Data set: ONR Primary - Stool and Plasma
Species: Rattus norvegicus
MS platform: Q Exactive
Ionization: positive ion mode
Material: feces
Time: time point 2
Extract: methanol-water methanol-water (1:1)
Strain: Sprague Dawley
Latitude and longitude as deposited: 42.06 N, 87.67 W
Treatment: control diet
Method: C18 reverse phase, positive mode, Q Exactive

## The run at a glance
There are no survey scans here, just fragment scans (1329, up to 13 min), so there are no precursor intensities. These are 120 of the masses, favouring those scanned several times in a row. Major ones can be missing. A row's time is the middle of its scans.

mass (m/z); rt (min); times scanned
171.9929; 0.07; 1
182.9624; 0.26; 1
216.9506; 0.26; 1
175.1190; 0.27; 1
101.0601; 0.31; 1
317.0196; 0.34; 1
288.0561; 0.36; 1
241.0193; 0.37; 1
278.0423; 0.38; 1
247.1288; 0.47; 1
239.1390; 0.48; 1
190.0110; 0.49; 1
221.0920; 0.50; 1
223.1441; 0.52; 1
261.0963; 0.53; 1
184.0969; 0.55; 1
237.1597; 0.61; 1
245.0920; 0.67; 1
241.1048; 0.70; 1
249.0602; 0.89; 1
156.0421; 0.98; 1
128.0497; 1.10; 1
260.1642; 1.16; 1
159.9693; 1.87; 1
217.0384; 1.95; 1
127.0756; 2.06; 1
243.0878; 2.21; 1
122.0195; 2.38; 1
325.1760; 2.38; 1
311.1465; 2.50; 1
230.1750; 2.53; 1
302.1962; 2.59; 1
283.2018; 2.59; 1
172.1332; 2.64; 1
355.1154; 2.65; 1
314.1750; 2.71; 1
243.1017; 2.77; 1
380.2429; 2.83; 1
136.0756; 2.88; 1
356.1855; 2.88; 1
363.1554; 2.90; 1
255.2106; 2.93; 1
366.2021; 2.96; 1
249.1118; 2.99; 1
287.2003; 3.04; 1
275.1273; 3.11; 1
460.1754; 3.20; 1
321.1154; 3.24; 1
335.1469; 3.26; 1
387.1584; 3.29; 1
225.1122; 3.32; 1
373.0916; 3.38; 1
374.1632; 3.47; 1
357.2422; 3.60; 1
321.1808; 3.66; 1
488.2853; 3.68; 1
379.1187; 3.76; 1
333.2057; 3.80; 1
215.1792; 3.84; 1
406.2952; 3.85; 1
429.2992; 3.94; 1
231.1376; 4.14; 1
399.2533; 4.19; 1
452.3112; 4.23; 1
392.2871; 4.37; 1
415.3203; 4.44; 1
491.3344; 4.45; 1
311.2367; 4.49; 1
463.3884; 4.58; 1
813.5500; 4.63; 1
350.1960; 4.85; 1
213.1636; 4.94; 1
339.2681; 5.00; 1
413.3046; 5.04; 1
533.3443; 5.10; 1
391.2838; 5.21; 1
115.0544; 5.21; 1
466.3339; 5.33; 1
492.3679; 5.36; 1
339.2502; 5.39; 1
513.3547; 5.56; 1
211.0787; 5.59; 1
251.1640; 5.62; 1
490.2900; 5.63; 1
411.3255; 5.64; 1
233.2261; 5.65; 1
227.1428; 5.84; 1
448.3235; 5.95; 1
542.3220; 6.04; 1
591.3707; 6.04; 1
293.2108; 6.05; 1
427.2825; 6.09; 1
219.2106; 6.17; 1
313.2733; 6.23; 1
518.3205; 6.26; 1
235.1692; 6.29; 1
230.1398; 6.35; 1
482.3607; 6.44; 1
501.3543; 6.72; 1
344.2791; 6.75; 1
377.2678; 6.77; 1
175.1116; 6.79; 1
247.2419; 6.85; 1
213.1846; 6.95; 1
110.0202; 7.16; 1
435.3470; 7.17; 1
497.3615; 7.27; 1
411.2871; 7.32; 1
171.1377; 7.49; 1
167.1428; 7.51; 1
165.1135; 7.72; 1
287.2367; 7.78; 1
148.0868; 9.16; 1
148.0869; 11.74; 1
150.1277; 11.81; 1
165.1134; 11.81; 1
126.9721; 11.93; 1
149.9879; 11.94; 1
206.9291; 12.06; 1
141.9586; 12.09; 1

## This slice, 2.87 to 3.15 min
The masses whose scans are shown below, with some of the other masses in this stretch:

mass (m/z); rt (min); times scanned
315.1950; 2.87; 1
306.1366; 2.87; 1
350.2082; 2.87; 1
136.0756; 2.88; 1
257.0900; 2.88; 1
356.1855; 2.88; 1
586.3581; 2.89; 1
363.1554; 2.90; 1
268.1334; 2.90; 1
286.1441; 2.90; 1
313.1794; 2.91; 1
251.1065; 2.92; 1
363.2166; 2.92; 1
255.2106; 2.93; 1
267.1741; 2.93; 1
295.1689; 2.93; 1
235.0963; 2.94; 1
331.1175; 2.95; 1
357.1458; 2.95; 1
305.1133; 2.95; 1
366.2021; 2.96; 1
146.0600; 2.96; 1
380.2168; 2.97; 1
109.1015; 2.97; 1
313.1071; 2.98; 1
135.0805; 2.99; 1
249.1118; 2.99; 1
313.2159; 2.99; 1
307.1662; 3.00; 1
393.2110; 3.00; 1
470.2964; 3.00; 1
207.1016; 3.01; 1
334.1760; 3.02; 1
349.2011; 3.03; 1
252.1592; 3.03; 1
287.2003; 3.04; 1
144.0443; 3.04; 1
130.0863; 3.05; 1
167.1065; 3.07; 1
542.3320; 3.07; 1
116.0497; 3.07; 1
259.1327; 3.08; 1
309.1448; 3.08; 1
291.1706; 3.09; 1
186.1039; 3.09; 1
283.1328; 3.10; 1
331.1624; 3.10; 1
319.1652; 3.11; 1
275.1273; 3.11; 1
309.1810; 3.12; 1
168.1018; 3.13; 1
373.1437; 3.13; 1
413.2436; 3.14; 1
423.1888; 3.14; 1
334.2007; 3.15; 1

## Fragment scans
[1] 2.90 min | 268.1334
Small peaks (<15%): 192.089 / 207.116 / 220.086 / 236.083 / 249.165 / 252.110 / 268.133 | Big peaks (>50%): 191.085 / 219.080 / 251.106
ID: Level 2: 1-methoxy-5,6,6a,7-tetrahydro-4H-dibenzo[de,g]quinolin-2-ol | C17H17NO2 | [M+H]+ | COc1c(O)cc2c3c1-c1ccccc1CC3NCC2. (Aporphines).
Assigned peaks: 191.085 C15H11+ loss of C2H7NO2; 219.080 C16H11O+; 251.106 C17H15O2+ loss of NH3; 268.133 C17H18NO2+ (precursor)

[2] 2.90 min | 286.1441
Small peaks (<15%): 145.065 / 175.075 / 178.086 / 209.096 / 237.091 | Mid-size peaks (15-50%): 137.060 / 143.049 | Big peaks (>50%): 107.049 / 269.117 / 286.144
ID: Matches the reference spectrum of Coclaurine. Formula C17H19NO3, ion [M+H]+, structure COc1cc2c(cc1O)C(Cc1ccc(O)cc1)NCC2. Compound class: Isoquinolines and derivatives.
Assigned peaks: 107.049 C7H7O+ hydroxybenzyl; 137.060 C8H9O2+; 143.049 C10H7O+; 145.065 C10H9O+; 175.075 C11H11O2+; 178.086 C10H12NO2+ from *C1NCCc2cc(OC)c(O)cc21; 209.096 C15H13O+ loss of C2H7NO2; 237.091 C16H13O2+; 269.117 C17H17O3+ loss of NH3; 286.144 C17H20NO3+ (precursor)

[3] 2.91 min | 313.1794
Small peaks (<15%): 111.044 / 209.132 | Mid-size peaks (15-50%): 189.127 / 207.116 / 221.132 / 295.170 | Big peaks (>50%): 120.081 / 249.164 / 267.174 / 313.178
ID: Losses from the precursor: H2O to 295.170, CH2O2 to 267.174, CH2O2 + H2O to 249.164. Small ions: 120.081 C8H10N+, 111.044 C6H7O2+. Formula: undetermined. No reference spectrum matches.

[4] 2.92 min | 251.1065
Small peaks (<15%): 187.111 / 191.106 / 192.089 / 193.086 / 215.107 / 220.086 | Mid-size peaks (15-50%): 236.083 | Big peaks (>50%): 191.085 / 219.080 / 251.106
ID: Appears at about the same time as scan 1, and together they fit one molecule, C17H17NO2, as [M+H]+ there and [M+H-NH3]+ here. So this ion is probably C17H15O2+.
Assigned peaks: 191.085 C15H11+ loss of C2H4O2; 219.080 C16H11O+ loss of CH4O; 236.083 C16H12O2+•; 251.106 C17H15O2+ (precursor)

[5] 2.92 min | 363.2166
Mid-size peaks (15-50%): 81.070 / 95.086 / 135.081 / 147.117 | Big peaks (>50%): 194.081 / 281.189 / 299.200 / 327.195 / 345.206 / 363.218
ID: Losses from the precursor: H2O to 345.206, 2 H2O to 327.195. Small ions: 147.117 C11H15+, 135.081 C9H11O+, 95.086 C7H11+, 81.070 C6H9+. Formula: undetermined. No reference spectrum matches.

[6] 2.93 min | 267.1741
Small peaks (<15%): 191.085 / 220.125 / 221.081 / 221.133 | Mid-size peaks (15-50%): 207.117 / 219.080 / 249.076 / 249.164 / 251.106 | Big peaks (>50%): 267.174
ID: Ion formula C19H23O+; adduct and structure open. A better scan would help confirm this.

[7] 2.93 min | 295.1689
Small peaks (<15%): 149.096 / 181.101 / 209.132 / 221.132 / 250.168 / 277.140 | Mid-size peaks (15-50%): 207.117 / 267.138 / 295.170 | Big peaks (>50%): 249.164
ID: Ion formula C20H23O2+; adduct and structure open. (p = 1.00).
Assigned peaks: 149.096 C10H13O+; 181.101 C14H13+; 207.117 C16H15+ loss of C4H8O2; 209.132 C16H17+ loss of C4H6O2; 221.132 C17H17+ loss of C3H6O2; 249.164 C19H21+ loss of CH2O2; 267.138 C18H19O2+ loss of C2H4; 295.170 C20H23O2+ (precursor)

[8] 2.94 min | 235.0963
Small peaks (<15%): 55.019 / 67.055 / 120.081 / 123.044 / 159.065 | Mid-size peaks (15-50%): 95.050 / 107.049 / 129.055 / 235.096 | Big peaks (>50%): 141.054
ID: Likely formula C13H14O4 ([M+H]+, ion C13H15O4+). (p = 0.97).
Assigned peaks: 55.019 C3H3O+; 67.055 C5H7+; 95.050 C6H7O+; 107.049 C7H7O+; 123.044 C7H7O2+; 129.055 C6H9O3+; 141.054 C7H9O3+ loss of C6H6O; 159.065 C7H11O4+ loss of C6H4; 235.096 C13H15O4+ (precursor)

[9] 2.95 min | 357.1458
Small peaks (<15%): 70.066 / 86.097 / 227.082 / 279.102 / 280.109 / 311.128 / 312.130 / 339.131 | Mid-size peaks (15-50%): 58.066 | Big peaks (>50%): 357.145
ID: Best ion formula, uncertain: C19H21N2O5+. A better scan would help confirm this. (p = 0.62).
Assigned peaks: 58.066 C3H8N+; 70.066 C4H8N+; 86.097 C5H12N+; 227.082 C13H11N2O2+; 279.102 C18H15O3+ loss of CH6N2O2; 280.109 C18H16O3+•; 357.145 C19H21N2O5+ (precursor)

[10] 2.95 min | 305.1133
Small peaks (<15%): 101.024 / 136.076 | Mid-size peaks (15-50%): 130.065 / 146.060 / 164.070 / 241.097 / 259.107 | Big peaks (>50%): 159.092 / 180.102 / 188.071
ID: C15H16N2O5, [M+H]+: 2-(3-carboxypropanoylamino)-3-indol-3-ylpropanoic acid or an isomer (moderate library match). O=C(O)CCC(O)=NC(Cc1c[nH]c2ccccc12)C(=O)O. Compound class: Organic acids and derivatives > Carboxylic acids and derivatives.
Assigned peaks: 101.024 C4H5O3+; 130.065 C9H8N+; 146.060 C9H8NO+; 159.092 C10H11N2+; 188.071 C11H10NO2+; 241.097 C14H13N2O2+ loss of CH2O2 + H2O; 259.107 C14H15N2O3+ loss of CH2O2

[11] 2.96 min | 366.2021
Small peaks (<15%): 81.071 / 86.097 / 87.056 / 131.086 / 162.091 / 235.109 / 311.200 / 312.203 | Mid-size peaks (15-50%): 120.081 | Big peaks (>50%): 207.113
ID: Likely formula C18H27N3O5 ([M+H]+, ion C18H28N3O5+). (p = 0.95). Likely class: Polypeptides.
Assigned peaks: 81.071 C6H9+; 86.097 C5H12N+; 87.056 C3H7N2O+; 120.081 C8H10N+; 131.086 C10H11+; 162.091 C10H12NO+; 207.113 C11H15N2O2+; 235.109 C12H15N2O3+
Possible structures for C18H27N3O5 [M+H]+ (probability): Ser-Phe-Leu, CC(C)CC(NC(=O)C(Cc1ccccc1)NC(=O)C(N)CO)C(=O)O 0.20; Ser-Phe-Ile, CCC(C)C(NC(=O)C(Cc1ccccc1)NC(=O)C(N)CO)C(=O)O 0.14; none of these 0.66

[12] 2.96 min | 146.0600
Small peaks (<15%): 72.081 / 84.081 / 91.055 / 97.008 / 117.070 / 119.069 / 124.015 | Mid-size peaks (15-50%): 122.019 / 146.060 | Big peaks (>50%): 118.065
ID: Ion formula C9H8NO+; adduct and structure open. (p = 1.00). Likely class: Indoles and derivatives.
Assigned peaks: 91.055 C7H7+ loss of C2HNO; 118.065 C8H8N+ loss of CO; 146.060 C9H8NO+ (precursor)

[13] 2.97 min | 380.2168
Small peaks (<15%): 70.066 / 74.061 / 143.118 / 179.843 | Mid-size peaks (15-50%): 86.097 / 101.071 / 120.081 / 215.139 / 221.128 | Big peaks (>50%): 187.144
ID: Likely formula C19H29N3O5 ([M+H]+, ion C19H30N3O5+). (p = 0.96). Likely class: Polypeptides.
Assigned peaks: 70.066 C4H8N+; 74.061 C3H8NO+; 86.097 C5H12N+; 101.071 C4H9N2O+; 120.081 C8H10N+; 143.118 C7H15N2O+; 187.144 C9H19N2O2+; 215.139 C10H19N2O3+; 221.128 C12H17N2O2+
Possible structures for C19H29N3O5 [M+H]+ (probability): Thr-Phe-Ile, CCC(C)C(NC(=O)C(Cc1ccccc1)NC(=O)C(N)C(C)O)C(=O)O 0.16; Thr-Phe-Leu, CC(C)CC(NC(=O)C(Cc1ccccc1)NC(=O)C(N)C(C)O)C(=O)O 0.05; none of these 0.79

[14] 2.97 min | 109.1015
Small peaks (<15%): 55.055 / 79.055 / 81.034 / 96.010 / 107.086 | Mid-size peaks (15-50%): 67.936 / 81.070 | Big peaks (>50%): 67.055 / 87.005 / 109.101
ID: Ion formula C8H13+; adduct and structure open. (p = 1.00).
Assigned peaks: 55.055 C4H7+ loss of C4H6; 67.055 C5H7+ loss of C3H6; 79.055 C6H7+ loss of C2H6; 81.070 C6H9+ loss of C2H4; 109.101 C8H13+ (precursor)

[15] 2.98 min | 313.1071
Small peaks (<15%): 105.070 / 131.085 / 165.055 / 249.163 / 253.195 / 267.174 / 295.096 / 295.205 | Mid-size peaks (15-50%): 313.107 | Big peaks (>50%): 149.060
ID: Best ion formula, uncertain: C18H17O5+. A better scan would help confirm this. (p = 0.88).
Assigned peaks: 105.070 C8H9+; 131.085 C10H11+; 149.060 C9H9O2+; 165.055 C9H9O3+; 295.096 C18H15O4+ loss of H2O; 313.107 C18H17O5+ (precursor)

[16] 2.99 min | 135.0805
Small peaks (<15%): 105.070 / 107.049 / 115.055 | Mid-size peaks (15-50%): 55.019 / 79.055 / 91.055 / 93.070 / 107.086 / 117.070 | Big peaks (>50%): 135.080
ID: Ion formula C9H11O+; adduct and structure open. (p = 1.00).
Assigned peaks: 55.019 C3H3O+ loss of C6H8; 79.055 C6H7+ loss of C3H4O; 91.055 C7H7+ loss of C2H4O; 93.070 C7H9+ loss of C2H2O; 105.070 C8H9+ loss of CH2O; 107.049 C7H7O+ loss of C2H4; 107.086 C8H11+ loss of CO; 117.070 C9H9+ loss of H2O; 135.080 C9H11O+ (precursor)
Possible structures for C9H12O2 [M+H-H2O]+ (probability): 3a-hydroxy-5,6,7,7a-tetrahydro-4H-inden-1-one, O=C1C=CC2(O)CCCCC12 0.05; 7-hydroxy-3a,4,5,6,7,7a-hexahydroinden-1-one, O=C1C=CC2CCCC(O)C12 0.03; 3-(cyclohexen-1-yl)prop-2-enoic acid, O=C(O)C=CC1=CCCCC1 0.03; none of these 0.89

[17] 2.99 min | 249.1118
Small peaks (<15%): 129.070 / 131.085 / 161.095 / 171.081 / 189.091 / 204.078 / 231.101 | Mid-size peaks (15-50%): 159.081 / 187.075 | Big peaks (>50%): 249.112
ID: Ion formula C14H17O4+; adduct and structure open. (p = 1.00).
Assigned peaks: 129.070 C10H9+; 131.085 C10H11+; 159.081 C11H11O+ loss of C3H6O3; 171.081 C12H11O+ loss of C2H6O3; 187.075 C12H11O2+ loss of C2H6O2; 189.091 C12H13O2+ loss of C2H4O2; 204.078 C12H12O3+•; 231.101 C14H15O3+ loss of H2O; 249.112 C14H17O4+ (precursor)

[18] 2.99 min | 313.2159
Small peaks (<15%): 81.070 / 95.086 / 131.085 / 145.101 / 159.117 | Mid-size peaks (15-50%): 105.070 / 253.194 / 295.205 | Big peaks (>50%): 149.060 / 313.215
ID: Ion formula C21H29O2+; adduct and structure open. (p = 1.00).
Assigned peaks: 81.070 C6H9+; 95.086 C7H11+; 105.070 C8H9+; 131.085 C10H11+; 145.101 C11H13+; 149.060 C9H9O2+; 159.117 C12H15+; 295.205 C21H27O+ loss of H2O; 313.215 C21H29O2+ (precursor)

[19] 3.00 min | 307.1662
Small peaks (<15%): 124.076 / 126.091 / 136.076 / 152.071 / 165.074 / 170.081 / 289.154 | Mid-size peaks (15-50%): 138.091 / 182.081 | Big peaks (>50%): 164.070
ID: Ion formula C16H23N2O4+; adduct and structure open. (p = 0.99).
Assigned peaks: 124.076 C7H10NO+; 126.091 C7H12NO+; 136.076 C8H10NO+; 138.091 C8H12NO+; 152.071 C8H10NO2+; 164.070 C9H10NO2+; 182.081 C9H12NO3+

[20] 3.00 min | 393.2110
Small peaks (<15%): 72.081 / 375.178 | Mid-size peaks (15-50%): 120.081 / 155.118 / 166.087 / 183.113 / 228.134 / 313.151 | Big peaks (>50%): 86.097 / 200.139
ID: [M+H]+ of C19H28N4O5; a weak lead is Asn-Ile-Phe, CCC(C)C(NC(=O)C(N)CC(N)=O)C(=O)NC(Cc1ccccc1)C(=O)O or something close to it. (p = 0.52). Likely class: Polypeptides.
Assigned peaks: 72.081 C4H10N+; 86.097 C5H12N+; 120.081 C8H10N+; 155.118 C8H15N2O+; 166.087 C9H12NO2+; 183.113 C9H15N2O2+; 200.139 C9H18N3O2+; 228.134 C10H18N3O3+; 313.151 C13H21N4O5+ loss of C6H8
Possible structures for C19H28N4O5 [M+H]+ (probability): Asn-Ile-Phe, CCC(C)C(NC(=O)C(N)CC(N)=O)C(=O)NC(Cc1ccccc1)C(=O)O 0.09; Asn-Leu-Phe, CC(C)CC(NC(=O)C(N)CC(N)=O)C(=O)NC(Cc1ccccc1)C(=O)O 0.08; none of these 0.83

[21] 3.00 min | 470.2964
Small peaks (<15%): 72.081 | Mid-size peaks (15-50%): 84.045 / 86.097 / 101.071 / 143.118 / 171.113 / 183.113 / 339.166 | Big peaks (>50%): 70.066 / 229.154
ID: Likely formula C22H39N5O6 ([M+H]+, ion C22H40N5O6+). (p = 0.83).
Assigned peaks: 70.066 C4H8N+; 72.081 C4H10N+; 84.045 C4H6NO+; 86.097 C5H12N+; 101.071 C4H9N2O+; 143.118 C7H15N2O+; 171.113 C8H15N2O2+; 183.113 C9H15N2O2+; 229.154 C11H21N2O3+; 339.166 C15H23N4O5+

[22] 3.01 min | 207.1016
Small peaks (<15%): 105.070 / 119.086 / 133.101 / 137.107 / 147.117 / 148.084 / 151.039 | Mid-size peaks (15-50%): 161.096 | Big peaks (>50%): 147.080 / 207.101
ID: Ion formula C12H15O3+; adduct and structure open. (p = 1.00).
Assigned peaks: 105.070 C8H9+; 119.086 C9H11+ loss of C3H4O3; 133.101 C10H13+ loss of C2H2O3; 147.080 C10H11O+ loss of C2H4O2; 151.039 C8H7O3+ loss of C4H8; 161.096 C11H13O+ loss of CH2O2; 207.101 C12H15O3+ (precursor)

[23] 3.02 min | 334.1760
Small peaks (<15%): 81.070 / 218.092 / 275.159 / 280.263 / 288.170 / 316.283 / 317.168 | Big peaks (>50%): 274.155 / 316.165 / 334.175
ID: Best ion formula, uncertain: C17H24N3O4+. (p = 0.54).
Assigned peaks: 81.070 C6H9+; 218.092 C11H12N3O2+; 274.155 C15H20N3O2+ loss of C2H4O2; 288.170 C16H22N3O2+ loss of CH2O2; 316.165 C17H22N3O3+ loss of H2O; 334.175 C17H24N3O4+ (precursor)

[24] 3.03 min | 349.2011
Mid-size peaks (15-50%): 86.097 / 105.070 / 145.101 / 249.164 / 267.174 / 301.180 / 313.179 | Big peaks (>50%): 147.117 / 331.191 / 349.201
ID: Formula only (level 4): ion C20H29O5+; adduct uncertain.
Assigned peaks: 105.070 C8H9+; 145.101 C11H13+; 147.117 C11H15+; 249.164 C19H21+; 267.174 C19H23O+; 301.180 C19H25O3+ loss of CH4O2; 313.179 C20H25O3+ loss of 2 H2O; 331.191 C20H27O4+ loss of H2O; 349.201 C20H29O5+ (precursor)

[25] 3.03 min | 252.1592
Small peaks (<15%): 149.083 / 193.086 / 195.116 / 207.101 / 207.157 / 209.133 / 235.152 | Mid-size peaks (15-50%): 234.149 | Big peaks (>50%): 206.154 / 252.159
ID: Likely formula C14H21NO3 ([M+H]+, ion C14H22NO3+). (p = 0.89).
Assigned peaks: 193.086 C11H13O3+ loss of C3H9N; 206.154 C13H20NO+ loss of CH2O2; 207.101 C12H15O3+ loss of C2H7N; 234.149 C14H20NO2+ loss of H2O; 252.159 C14H22NO3+ (precursor)
Possible structures for C14H21NO3 [M+H]+ (probability): CC(C)CC(NCCc1ccc(O)cc1)C(=O)O 0.10; 8-(5-hydroxy-6-methyl-2-pyridinyl)octanoic acid, Cc1nc(CCCCCCCC(=O)O)ccc1O 0.06; 2-[(2-hydroxy-2-phenylethyl)amino]-4-methylpentanoic acid, CC(C)CC(NCC(O)c1ccccc1)C(=O)O 0.05; none of these 0.79

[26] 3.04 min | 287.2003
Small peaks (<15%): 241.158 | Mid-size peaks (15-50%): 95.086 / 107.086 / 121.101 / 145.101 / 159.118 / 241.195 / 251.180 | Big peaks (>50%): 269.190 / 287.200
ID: Ion formula C19H27O2+; adduct and structure open. (p = 1.00).
Assigned peaks: 95.086 C7H11+; 107.086 C8H11+; 121.101 C9H13+; 145.101 C11H13+; 159.118 C12H15+; 241.158 C17H21O+ loss of C2H6O; 241.195 C18H25+ loss of CH2O2; 251.180 C19H23+ loss of 2 H2O; 269.190 C19H25O+ loss of H2O; 287.200 C19H27O2+ (precursor)
Possible structures for C19H26O2 [M+H]+ (probability): CC12CCC3C(CC=C4CCCCC43C)C1CC(=O)C2=O 0.06; CC12CCC3C(CC=C4CCCC(=O)C43C)C1CCC2=O 0.04; none of these 0.90

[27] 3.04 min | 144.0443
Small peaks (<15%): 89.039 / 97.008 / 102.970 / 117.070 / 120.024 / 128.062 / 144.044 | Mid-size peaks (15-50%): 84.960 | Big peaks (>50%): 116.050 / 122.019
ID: Ion formula C9H6NO+; adduct and structure open. Much of the strong signal is not assigned to this ion.

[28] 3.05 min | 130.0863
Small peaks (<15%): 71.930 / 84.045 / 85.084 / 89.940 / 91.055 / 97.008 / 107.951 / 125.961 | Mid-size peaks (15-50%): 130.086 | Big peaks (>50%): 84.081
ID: Likely formula C6H11NO2 ([M+H]+, ion C6H12NO2+). (p = 0.98). Likely class: Carboxylic acids and derivatives.
Assigned peaks: 84.081 C5H10N+ loss of CH2O2; 130.086 C6H12NO2+ (precursor)
Possible structures for C6H11NO2 [M+H]+ (probability): Pipecolic acid, O=C(O)C1CCCCN1 0.37; N-Methyl-L-proline, CN1CCCC1C(=O)O 0.04; none of these 0.59

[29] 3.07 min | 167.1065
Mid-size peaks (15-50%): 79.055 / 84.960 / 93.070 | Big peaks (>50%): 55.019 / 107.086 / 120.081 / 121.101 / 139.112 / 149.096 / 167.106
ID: Losses from the precursor: H2O to 149.096, CO to 139.112, CH2O2 to 121.101, C2H4O2 to 107.086. Formula candidates: C10H15O2+, score 0.95. Assuming C10H15O2+: peaks explained: 149.096 C10H13O+, 139.112 C9H15O+, 121.101 C9H13+, 107.086 C8H11+, 93.070 C7H9+, 79.055 C6H7+, 55.019 C3H3O+. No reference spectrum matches.

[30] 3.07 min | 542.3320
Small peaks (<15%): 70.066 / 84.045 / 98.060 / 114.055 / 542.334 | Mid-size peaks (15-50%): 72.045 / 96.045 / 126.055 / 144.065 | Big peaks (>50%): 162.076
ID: Formula candidates: C28H48NO9+, score 0.82. Assuming C28H48NO9+: assigned product ions: 162.076 C6H12NO4+, 144.065 C6H10NO3+, 126.055 C6H8NO2+, 98.060 C5H8NO+, 96.045 C5H6NO+, 84.045 C4H6NO+, 72.045 C3H6NO+, 70.066 C4H8N+. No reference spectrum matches.

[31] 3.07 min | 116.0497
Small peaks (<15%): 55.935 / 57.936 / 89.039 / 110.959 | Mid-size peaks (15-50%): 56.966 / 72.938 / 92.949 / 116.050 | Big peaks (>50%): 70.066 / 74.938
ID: Best ion formula, uncertain: C8H6N+. Possibly formed in the source. Much of the strong signal is not assigned to this ion.

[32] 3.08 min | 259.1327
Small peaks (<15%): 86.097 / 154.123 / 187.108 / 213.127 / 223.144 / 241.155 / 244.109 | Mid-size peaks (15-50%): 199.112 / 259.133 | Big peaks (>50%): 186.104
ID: Likely formula C16H18O3 ([M+H]+, ion C16H19O3+). (p = 0.81).
Assigned peaks: 186.104 C13H14O+•; 199.112 C14H15O+ loss of C2H4O2; 244.109 C15H16O3+•; 259.133 C16H19O3+ (precursor)

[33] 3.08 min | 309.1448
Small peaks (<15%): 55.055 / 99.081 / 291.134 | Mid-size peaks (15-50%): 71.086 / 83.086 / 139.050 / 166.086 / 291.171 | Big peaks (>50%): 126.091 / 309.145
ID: Likely formula C15H20N2O5 ([M+H]+, ion C15H21N2O5+). A better scan would help confirm this. (p = 0.88).
Assigned peaks: 55.055 C4H7+; 71.086 C5H11+; 83.086 C6H11+; 99.081 C6H11O+; 126.091 C7H12NO+; 139.050 C6H7N2O2+; 166.086 C9H12NO2+; 291.134 C15H19N2O4+ loss of H2O; 309.145 C15H21N2O5+ (precursor)

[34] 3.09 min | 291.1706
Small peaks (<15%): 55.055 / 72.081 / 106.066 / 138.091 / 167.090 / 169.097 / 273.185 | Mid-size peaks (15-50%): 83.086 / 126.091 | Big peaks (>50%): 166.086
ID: Small ions: 126.091 C7H12NO+, 83.086 C6H11+. Formula candidates: C16H23N2O3+, score 0.32. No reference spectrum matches.

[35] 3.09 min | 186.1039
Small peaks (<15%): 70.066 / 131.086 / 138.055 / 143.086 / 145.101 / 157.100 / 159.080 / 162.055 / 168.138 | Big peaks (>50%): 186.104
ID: Small ions: 145.101 C11H13+, 143.086 C11H11+, 131.086 C10H11+, 70.066 C4H8N+. Formula: undetermined. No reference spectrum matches.

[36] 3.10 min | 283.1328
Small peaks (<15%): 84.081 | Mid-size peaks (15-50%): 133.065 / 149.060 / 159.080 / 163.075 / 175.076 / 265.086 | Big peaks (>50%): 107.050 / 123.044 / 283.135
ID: Small ions: 123.044 C7H7O2+, 107.050 C7H7O+, 84.081 C5H10N+. Formula: undetermined. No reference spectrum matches.

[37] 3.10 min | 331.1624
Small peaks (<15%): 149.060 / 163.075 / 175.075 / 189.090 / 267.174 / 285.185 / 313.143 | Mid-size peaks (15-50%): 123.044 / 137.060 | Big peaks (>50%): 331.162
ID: Small ions: 123.044 C7H7O2+. Formula: undetermined. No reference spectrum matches.

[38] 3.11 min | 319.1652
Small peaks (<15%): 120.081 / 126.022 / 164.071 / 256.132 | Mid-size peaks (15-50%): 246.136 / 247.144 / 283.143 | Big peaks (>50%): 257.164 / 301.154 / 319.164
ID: Losses from the precursor: H2O to 301.154. Small ions: 120.081 C8H10N+. Formula: undetermined. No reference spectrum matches.

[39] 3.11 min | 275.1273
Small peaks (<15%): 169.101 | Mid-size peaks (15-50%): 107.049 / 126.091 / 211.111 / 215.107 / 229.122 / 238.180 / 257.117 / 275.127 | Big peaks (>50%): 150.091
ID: Best ion formula, uncertain: C16H19O4+.

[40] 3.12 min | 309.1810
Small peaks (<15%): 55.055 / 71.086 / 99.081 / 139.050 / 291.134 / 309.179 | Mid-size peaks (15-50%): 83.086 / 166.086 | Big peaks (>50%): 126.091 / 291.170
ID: Best ion formula, uncertain: C16H25N2O4+. The call may need more than this one scan. (p = 0.64).
Assigned peaks: 55.055 C4H7+; 71.086 C5H11+; 83.086 C6H11+; 99.081 C6H11O+; 126.091 C7H12NO+; 139.050 C6H7N2O2+; 166.086 C9H12NO2+; 291.170 C16H23N2O3+ loss of H2O; 309.179 C16H25N2O4+ (precursor)

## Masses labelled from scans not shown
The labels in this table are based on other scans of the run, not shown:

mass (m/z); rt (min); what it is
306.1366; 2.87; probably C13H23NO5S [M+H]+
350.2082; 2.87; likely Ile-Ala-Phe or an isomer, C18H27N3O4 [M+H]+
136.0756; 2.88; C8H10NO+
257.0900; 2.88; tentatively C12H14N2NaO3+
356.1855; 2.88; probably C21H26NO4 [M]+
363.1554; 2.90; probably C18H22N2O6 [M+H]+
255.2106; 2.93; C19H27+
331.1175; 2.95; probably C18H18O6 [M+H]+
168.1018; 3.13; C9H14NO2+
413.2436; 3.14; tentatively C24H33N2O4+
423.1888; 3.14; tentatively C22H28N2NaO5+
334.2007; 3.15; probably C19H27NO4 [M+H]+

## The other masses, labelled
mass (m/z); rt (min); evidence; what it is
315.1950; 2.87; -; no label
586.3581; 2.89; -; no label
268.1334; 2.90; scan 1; putatively 1-methoxy-5,6,6a,7-tetrahydro-4H-dibenzo[de,g]quinolin-2-ol, C17H17NO2 [M+H]+
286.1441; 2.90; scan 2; putatively Coclaurine, C17H19NO3 [M+H]+
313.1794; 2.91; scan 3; no label
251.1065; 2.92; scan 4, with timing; probably [M+H-NH3]+ of the molecule that gives 268.1334 (C17H17NO2)
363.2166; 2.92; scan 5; no label
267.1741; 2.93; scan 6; probably C19H23O+
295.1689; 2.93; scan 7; C20H23O2+
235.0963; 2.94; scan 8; probably C13H14O4 [M+H]+
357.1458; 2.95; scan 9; tentatively C19H21N2O5+
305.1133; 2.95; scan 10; tentatively 2-(3-carboxypropanoylamino)-3-indol-3-ylpropanoic acid or an isomer, C15H16N2O5 [M+H]+
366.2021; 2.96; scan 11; probably C18H27N3O5 [M+H]+
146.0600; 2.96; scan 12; C9H8NO+
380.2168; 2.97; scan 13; probably C19H29N3O5 [M+H]+
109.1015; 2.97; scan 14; C8H13+
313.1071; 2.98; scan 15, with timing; probably [M+H-H2O]+ of the molecule that gives 331.1175 (C18H18O6)
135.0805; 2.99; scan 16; C9H11O+
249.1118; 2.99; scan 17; C14H17O4+
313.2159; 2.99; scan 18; C21H29O2+
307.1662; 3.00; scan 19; C16H23N2O4+
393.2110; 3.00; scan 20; tentatively Asn-Ile-Phe or an isomer, C19H28N4O5 [M+H]+
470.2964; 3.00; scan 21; probably C22H39N5O6 [M+H]+
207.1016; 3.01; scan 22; C12H15O3+
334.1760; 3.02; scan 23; tentatively C17H24N3O4+
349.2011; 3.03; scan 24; C20H29O5+
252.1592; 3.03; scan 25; probably C14H21NO3 [M+H]+
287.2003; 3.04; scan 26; C19H27O2+
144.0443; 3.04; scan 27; probably C9H6NO+ (the spectrum may be mixed)
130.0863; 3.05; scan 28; probably C6H11NO2 [M+H]+
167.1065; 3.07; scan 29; no label
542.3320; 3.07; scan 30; no label
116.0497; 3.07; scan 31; tentatively C8H6N+ (the spectrum may be mixed)
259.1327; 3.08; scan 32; probably C16H18O3 [M+H]+
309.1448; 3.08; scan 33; probably C15H20N2O5 [M+H]+
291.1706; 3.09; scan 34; no label
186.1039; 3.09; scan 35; no label
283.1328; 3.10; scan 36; no label
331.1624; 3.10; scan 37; no label
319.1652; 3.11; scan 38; no label
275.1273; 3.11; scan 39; tentatively C16H19O4+
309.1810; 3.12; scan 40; tentatively C16H25N2O4+
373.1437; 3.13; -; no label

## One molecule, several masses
- At 2.90 min, 2 masses probably come from one molecule, putatively 1-methoxy-5,6,6a,7-tetrahydro-4H-dibenzo[de,g]quinolin-2-ol (C17H17NO2): 268.1334 [M+H]+ and 251.1065 [M+H-NH3]+.
- At 2.95 min, 2 masses probably come from one molecule, C18H18O6: 331.1175 [M+H]+ and 313.1071 [M+H-H2O]+.